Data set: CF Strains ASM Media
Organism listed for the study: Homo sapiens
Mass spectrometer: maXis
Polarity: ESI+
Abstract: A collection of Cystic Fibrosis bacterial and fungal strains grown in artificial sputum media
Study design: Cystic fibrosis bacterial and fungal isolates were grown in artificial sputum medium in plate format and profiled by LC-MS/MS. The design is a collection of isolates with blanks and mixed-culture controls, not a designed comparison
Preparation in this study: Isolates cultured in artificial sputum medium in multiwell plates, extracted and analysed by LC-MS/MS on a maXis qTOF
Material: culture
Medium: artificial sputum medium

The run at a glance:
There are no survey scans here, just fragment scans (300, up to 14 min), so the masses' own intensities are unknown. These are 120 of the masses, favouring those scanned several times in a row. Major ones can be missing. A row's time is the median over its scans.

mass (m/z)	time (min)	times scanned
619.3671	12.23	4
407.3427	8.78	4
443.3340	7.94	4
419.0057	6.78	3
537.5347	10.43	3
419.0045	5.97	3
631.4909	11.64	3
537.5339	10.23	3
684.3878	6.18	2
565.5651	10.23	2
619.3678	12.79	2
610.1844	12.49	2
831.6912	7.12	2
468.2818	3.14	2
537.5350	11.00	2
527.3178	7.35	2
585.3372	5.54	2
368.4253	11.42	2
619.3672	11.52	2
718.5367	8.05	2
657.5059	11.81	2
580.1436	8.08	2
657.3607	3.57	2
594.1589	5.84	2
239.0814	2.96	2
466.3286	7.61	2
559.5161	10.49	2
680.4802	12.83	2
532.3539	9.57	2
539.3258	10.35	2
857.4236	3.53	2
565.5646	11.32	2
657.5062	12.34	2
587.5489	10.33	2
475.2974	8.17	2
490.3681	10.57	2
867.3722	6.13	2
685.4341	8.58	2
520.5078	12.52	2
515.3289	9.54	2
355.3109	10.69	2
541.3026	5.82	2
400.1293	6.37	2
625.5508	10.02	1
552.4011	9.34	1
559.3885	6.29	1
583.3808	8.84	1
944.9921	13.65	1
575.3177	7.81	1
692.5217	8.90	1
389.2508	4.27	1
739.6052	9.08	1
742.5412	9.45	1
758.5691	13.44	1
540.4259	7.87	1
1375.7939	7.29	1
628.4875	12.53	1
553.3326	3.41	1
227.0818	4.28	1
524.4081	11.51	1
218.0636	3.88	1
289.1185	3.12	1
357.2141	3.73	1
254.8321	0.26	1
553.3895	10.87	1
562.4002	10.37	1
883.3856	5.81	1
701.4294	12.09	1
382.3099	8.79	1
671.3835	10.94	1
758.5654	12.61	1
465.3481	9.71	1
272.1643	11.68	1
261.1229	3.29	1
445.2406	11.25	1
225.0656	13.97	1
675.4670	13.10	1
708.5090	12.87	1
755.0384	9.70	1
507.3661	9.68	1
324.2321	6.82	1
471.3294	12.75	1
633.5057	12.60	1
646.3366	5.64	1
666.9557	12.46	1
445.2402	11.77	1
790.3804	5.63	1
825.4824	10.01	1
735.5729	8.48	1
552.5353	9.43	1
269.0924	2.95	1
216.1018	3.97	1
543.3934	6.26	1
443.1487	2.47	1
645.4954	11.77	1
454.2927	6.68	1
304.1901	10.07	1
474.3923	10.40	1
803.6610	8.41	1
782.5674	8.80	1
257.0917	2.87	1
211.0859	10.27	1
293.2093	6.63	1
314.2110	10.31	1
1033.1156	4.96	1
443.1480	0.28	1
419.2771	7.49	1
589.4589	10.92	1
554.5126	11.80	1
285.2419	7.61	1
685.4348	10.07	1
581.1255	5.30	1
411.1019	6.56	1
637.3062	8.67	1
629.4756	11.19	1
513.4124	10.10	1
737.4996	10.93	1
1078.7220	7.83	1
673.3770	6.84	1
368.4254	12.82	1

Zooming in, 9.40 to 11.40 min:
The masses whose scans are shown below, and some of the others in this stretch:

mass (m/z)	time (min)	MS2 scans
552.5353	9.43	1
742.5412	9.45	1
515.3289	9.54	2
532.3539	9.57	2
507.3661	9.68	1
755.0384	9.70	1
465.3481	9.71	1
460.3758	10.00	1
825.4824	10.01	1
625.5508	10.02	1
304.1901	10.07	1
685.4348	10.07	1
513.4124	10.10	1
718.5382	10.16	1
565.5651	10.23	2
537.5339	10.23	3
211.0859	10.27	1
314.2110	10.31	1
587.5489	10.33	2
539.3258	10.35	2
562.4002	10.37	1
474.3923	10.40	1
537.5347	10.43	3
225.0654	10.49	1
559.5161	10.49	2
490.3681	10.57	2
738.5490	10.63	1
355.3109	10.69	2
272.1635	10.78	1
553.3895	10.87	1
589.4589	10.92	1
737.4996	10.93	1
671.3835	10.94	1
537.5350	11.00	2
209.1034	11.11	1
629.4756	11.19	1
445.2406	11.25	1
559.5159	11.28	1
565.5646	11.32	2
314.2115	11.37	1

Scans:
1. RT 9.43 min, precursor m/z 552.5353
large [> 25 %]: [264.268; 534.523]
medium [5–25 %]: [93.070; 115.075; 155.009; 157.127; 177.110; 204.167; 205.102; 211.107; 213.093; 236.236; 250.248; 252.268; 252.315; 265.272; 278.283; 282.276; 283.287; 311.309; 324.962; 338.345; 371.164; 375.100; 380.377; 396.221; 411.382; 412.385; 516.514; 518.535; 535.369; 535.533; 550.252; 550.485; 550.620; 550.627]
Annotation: Probably Cer 35:1;O2, C35H69NO3, as [M+H]+. (p = 0.74).
Fragment ions:
534.523 = C35H68NO2+ (loss of H2O)
516.514 = C35H66NO+ (loss of 2 H2O)
411.382 = C26H51O3+
278.283 = C19H36N+
264.268 = C18H34N+
252.268 = C17H34N+
236.236 = C16H30N+
115.075 = C6H11O2+
93.070 = C7H9+

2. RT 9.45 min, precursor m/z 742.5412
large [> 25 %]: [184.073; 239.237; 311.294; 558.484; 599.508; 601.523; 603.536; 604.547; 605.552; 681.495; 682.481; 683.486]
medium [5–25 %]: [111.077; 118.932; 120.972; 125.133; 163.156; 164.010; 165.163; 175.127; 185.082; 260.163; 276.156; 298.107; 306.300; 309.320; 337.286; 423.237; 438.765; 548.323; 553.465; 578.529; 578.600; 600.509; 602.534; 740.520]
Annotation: Best ion formula, uncertain: C41H77NO8P+. (p = 0.74). Likely class: Glycerophospholipids.
Fragment ions:
682.481 = C38H69NO7P+ (loss of C3H8O)
605.552 = C39H73O4+
603.536 = C39H71O4+
601.523 = C39H69O4+
600.509 = C35H71NO4P+
599.508 = C39H67O4+
337.286 = C18H42O3P+
311.294 = C20H39O2+
260.163 = C16H22NO2+
239.237 = C16H31O+
185.082 = C9H13O4+
184.073 = C5H15NO4P+
165.163 = C12H21+
164.010 = C4H7NO4P+
125.133 = C9H17+

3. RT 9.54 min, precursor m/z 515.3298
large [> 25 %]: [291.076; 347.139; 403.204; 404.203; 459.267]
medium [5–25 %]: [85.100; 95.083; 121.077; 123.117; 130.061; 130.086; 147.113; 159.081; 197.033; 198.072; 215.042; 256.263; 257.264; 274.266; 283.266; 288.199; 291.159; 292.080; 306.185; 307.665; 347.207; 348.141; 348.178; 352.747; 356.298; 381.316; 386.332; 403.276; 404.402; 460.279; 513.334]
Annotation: Best ion formula, uncertain: C31H48O4P+. (p = 0.53).
Fragment ions:
459.267 = C27H40O4P+ (loss of C4H8)
403.204 = C23H32O4P+
347.139 = C19H24O4P+
291.076 = C15H16O4P+
159.081 = C11H11O+
123.117 = C9H15+

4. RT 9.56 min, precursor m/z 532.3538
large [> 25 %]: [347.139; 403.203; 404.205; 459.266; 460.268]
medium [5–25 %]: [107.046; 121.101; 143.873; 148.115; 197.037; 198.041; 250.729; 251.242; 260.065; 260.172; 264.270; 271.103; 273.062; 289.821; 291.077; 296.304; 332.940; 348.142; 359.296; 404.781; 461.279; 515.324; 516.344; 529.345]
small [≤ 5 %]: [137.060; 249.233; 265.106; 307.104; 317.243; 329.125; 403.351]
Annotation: Best ion formula, uncertain: C31H51NO4P+. This ion alone may not settle the call. (p = 0.66).
Fragment ions:
461.279 = C27H42O4P+ (loss of C4H9N)
459.266 = C27H40O4P+ (loss of C4H11N)
403.203 = C23H32O4P+
347.139 = C19H24O4P+
291.077 = C15H16O4P+
264.270 = C18H34N+
121.101 = C9H13+

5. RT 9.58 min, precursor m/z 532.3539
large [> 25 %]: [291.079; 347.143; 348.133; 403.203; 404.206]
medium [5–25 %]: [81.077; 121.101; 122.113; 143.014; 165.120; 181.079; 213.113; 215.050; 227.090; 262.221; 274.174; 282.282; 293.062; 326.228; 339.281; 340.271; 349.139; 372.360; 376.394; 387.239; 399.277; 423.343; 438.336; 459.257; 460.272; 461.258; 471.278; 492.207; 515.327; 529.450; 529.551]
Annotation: Best ion formula, uncertain: C33H46N3O3+. This scan alone may not settle the call.

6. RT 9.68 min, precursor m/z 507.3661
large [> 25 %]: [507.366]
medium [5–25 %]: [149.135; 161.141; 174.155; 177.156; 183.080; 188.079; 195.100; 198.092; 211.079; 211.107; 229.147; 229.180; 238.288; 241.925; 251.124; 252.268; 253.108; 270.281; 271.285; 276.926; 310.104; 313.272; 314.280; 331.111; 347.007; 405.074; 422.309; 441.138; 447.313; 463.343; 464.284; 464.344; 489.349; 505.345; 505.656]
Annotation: Best ion formula, uncertain: C28H52NaO6+. The call may need more than this one scan.

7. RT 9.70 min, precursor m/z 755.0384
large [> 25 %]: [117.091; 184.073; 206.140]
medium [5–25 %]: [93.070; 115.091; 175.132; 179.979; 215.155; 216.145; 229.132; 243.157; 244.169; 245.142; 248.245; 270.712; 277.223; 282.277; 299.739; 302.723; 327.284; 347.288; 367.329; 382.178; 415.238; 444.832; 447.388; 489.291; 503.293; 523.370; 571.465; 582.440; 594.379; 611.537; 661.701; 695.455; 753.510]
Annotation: By mass alone: 93.070 C7H9+.

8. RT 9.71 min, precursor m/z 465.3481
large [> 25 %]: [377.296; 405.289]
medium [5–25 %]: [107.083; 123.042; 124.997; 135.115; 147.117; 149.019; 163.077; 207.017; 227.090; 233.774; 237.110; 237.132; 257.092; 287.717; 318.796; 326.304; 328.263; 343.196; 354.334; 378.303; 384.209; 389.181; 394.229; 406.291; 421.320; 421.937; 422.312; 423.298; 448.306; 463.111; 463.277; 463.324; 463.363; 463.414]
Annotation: Best ion formula, uncertain: C30H45N2O2+.

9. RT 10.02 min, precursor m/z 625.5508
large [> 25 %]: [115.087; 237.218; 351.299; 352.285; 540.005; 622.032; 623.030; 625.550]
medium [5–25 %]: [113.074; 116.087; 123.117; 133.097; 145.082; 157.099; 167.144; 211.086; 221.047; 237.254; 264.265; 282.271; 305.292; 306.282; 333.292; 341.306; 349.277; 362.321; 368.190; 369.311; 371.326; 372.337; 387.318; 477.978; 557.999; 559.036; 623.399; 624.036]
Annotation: By mass alone: 123.117 C9H15+, 115.087 C5H11N2O+.

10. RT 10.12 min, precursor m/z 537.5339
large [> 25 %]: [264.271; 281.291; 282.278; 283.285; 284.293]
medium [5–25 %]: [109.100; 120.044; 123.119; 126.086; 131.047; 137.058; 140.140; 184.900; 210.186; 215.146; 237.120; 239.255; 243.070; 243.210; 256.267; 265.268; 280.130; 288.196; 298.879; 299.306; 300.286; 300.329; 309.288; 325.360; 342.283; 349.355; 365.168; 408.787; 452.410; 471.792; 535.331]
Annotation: Best ion formula, uncertain: C34H69N2O2+. This scan alone may not settle the call.

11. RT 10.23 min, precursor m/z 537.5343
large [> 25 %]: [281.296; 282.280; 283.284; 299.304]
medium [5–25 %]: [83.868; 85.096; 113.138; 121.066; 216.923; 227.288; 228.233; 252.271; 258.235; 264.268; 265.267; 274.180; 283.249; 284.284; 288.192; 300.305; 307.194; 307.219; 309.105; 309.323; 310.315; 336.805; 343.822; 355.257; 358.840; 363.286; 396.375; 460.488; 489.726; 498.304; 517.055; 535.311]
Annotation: Best ion formula, uncertain: C34H69N2O2+. This scan alone may not settle the call.

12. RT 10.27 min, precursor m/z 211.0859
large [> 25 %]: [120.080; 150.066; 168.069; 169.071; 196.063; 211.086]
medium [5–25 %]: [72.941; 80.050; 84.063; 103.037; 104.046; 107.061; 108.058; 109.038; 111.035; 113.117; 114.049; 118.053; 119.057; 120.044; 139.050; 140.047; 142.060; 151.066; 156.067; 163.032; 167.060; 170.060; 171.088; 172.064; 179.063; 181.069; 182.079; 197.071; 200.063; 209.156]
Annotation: Likely formula C13H10N2O ([M+H]+, ion C13H11N2O+).

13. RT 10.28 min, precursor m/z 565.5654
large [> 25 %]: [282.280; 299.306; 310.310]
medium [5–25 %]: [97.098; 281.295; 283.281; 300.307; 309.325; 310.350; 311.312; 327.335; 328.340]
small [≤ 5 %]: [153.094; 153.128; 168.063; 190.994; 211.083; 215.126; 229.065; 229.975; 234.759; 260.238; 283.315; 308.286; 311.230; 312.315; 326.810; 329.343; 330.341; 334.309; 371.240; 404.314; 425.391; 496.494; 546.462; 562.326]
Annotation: [M+H]+ of C36H72N2O2; probably N-[2-(hexadecanoylamino)ethyl]octadecanamide, CCCCCCCCCCCCCCCCCC(=O)NCCNC(=O)CCCCCCCCCCCCCCC or a near isomer. (p = 0.71).
Fragment ions:
327.335 = C20H43N2O+
310.310 = C20H40NO+
309.325 = C20H41N2+
299.306 = C18H39N2O+
282.280 = C18H36NO+
281.295 = C18H37N2+

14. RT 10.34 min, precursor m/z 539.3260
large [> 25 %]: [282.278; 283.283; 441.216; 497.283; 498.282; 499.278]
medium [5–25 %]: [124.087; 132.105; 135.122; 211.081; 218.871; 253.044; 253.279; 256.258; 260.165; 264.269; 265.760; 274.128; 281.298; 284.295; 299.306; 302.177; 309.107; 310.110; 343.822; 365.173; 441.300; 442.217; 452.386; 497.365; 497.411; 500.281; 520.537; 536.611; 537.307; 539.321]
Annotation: Best ion formula, uncertain: C31H49NaO4P+. This ion alone may not settle the call.

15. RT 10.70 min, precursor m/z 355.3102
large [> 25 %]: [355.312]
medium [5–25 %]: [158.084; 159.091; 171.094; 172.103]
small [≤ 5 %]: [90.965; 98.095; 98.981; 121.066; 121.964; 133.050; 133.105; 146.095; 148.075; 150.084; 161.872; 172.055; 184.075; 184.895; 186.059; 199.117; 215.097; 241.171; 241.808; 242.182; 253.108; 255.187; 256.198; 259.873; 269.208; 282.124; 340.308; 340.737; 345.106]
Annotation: Best ion formula, uncertain: C24H39N2+.

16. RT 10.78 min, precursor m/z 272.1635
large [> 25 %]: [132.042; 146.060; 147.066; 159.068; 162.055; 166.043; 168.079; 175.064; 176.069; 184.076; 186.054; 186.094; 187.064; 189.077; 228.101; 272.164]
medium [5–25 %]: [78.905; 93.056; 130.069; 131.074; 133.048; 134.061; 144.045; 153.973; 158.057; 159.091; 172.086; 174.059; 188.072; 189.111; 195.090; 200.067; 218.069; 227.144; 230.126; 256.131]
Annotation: Candidate ion formulas, none certain: C17H22NO2+, score 0.77. The first would be C17H21NO2 as [M+H]+. Under C17H22NO2+: peaks explained: 228.101 C14H14NO2+, 227.144 C16H19O+, 188.072 C11H10NO2+, 186.054 C11H8NO2+, 184.076 C12H10NO+, 176.069 C10H10NO2+, 162.055 C9H8NO2+, 146.060 C9H8NO+, 144.045 C9H6NO+, 134.061 C8H8NO+.

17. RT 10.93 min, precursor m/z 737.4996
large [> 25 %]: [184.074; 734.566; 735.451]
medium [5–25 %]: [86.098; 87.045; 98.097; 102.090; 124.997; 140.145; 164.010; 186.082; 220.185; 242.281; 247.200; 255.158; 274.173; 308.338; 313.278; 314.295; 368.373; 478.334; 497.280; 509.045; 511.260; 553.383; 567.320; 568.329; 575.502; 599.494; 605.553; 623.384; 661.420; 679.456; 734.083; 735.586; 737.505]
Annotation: By mass alone: 98.097 C6H12N+, 87.045 C4H7O2+.

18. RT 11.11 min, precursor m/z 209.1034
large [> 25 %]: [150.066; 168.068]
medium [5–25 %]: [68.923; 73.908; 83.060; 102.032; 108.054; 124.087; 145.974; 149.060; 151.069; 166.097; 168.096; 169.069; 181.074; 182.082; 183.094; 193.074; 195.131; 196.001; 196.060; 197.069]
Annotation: Best ion formula, uncertain: C9H13N4O2+. Much of the strong signal is not assigned to this ion.

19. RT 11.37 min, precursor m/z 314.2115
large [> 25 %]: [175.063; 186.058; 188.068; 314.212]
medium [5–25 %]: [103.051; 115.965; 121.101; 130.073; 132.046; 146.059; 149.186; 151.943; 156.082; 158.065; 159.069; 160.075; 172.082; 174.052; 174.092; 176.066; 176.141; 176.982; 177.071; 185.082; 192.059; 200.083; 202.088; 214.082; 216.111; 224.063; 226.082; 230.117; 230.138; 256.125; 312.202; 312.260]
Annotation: Likely formula C20H27NO2 ([M+H]+, ion C20H28NO2+). Much of the strong signal is not assigned to this ion.

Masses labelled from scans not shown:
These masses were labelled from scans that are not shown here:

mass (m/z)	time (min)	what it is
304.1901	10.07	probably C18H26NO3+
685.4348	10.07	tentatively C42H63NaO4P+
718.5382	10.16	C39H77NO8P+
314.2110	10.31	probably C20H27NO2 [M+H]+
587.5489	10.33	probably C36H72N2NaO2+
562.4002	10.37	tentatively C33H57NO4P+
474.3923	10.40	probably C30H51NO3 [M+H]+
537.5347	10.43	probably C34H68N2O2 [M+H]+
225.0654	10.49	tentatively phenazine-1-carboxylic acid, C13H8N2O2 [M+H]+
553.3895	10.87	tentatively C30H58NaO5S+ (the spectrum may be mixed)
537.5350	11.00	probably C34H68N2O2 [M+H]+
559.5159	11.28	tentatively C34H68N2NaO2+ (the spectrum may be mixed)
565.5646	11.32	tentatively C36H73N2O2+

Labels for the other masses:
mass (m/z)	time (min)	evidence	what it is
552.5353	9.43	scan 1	likely Cer 35:1;O2, C35H69NO3 [M+H]+
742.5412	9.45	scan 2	tentatively C41H77NO8P+
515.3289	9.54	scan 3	tentatively C31H48O4P+
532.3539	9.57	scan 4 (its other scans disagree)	tentatively C31H51NO4P+
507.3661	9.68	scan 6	tentatively C28H52NaO6+
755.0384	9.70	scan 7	unknown
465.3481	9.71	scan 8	tentatively C30H45N2O2+
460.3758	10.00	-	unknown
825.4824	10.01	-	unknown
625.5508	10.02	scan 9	unknown
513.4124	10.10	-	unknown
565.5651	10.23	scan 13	likely N-[2-(hexadecanoylamino)ethyl]octadecanamide or an isomer, C36H72N2O2 [M+H]+, usually a lab contaminant
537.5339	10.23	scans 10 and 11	tentatively C34H69N2O2+
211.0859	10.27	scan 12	probably C13H10N2O [M+H]+
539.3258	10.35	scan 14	tentatively C31H49NaO4P+
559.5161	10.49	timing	probably [M+Na]+ of the molecule that gives 537.5347 (C34H68N2O2)
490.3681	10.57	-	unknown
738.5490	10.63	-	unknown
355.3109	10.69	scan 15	tentatively C24H39N2+
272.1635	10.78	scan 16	unknown
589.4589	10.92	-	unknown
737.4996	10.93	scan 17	unknown
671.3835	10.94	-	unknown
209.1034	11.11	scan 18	tentatively C9H13N4O2+ (the spectrum may be mixed)
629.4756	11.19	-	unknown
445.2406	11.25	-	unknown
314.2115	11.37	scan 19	probably C20H27NO2 [M+H]+ (the spectrum may be mixed)

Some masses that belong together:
- At 10.43 min, 2 masses probably come from one molecule, C34H68N2O2: 537.5347 [M+H]+ and 559.5161 [M+Na]+.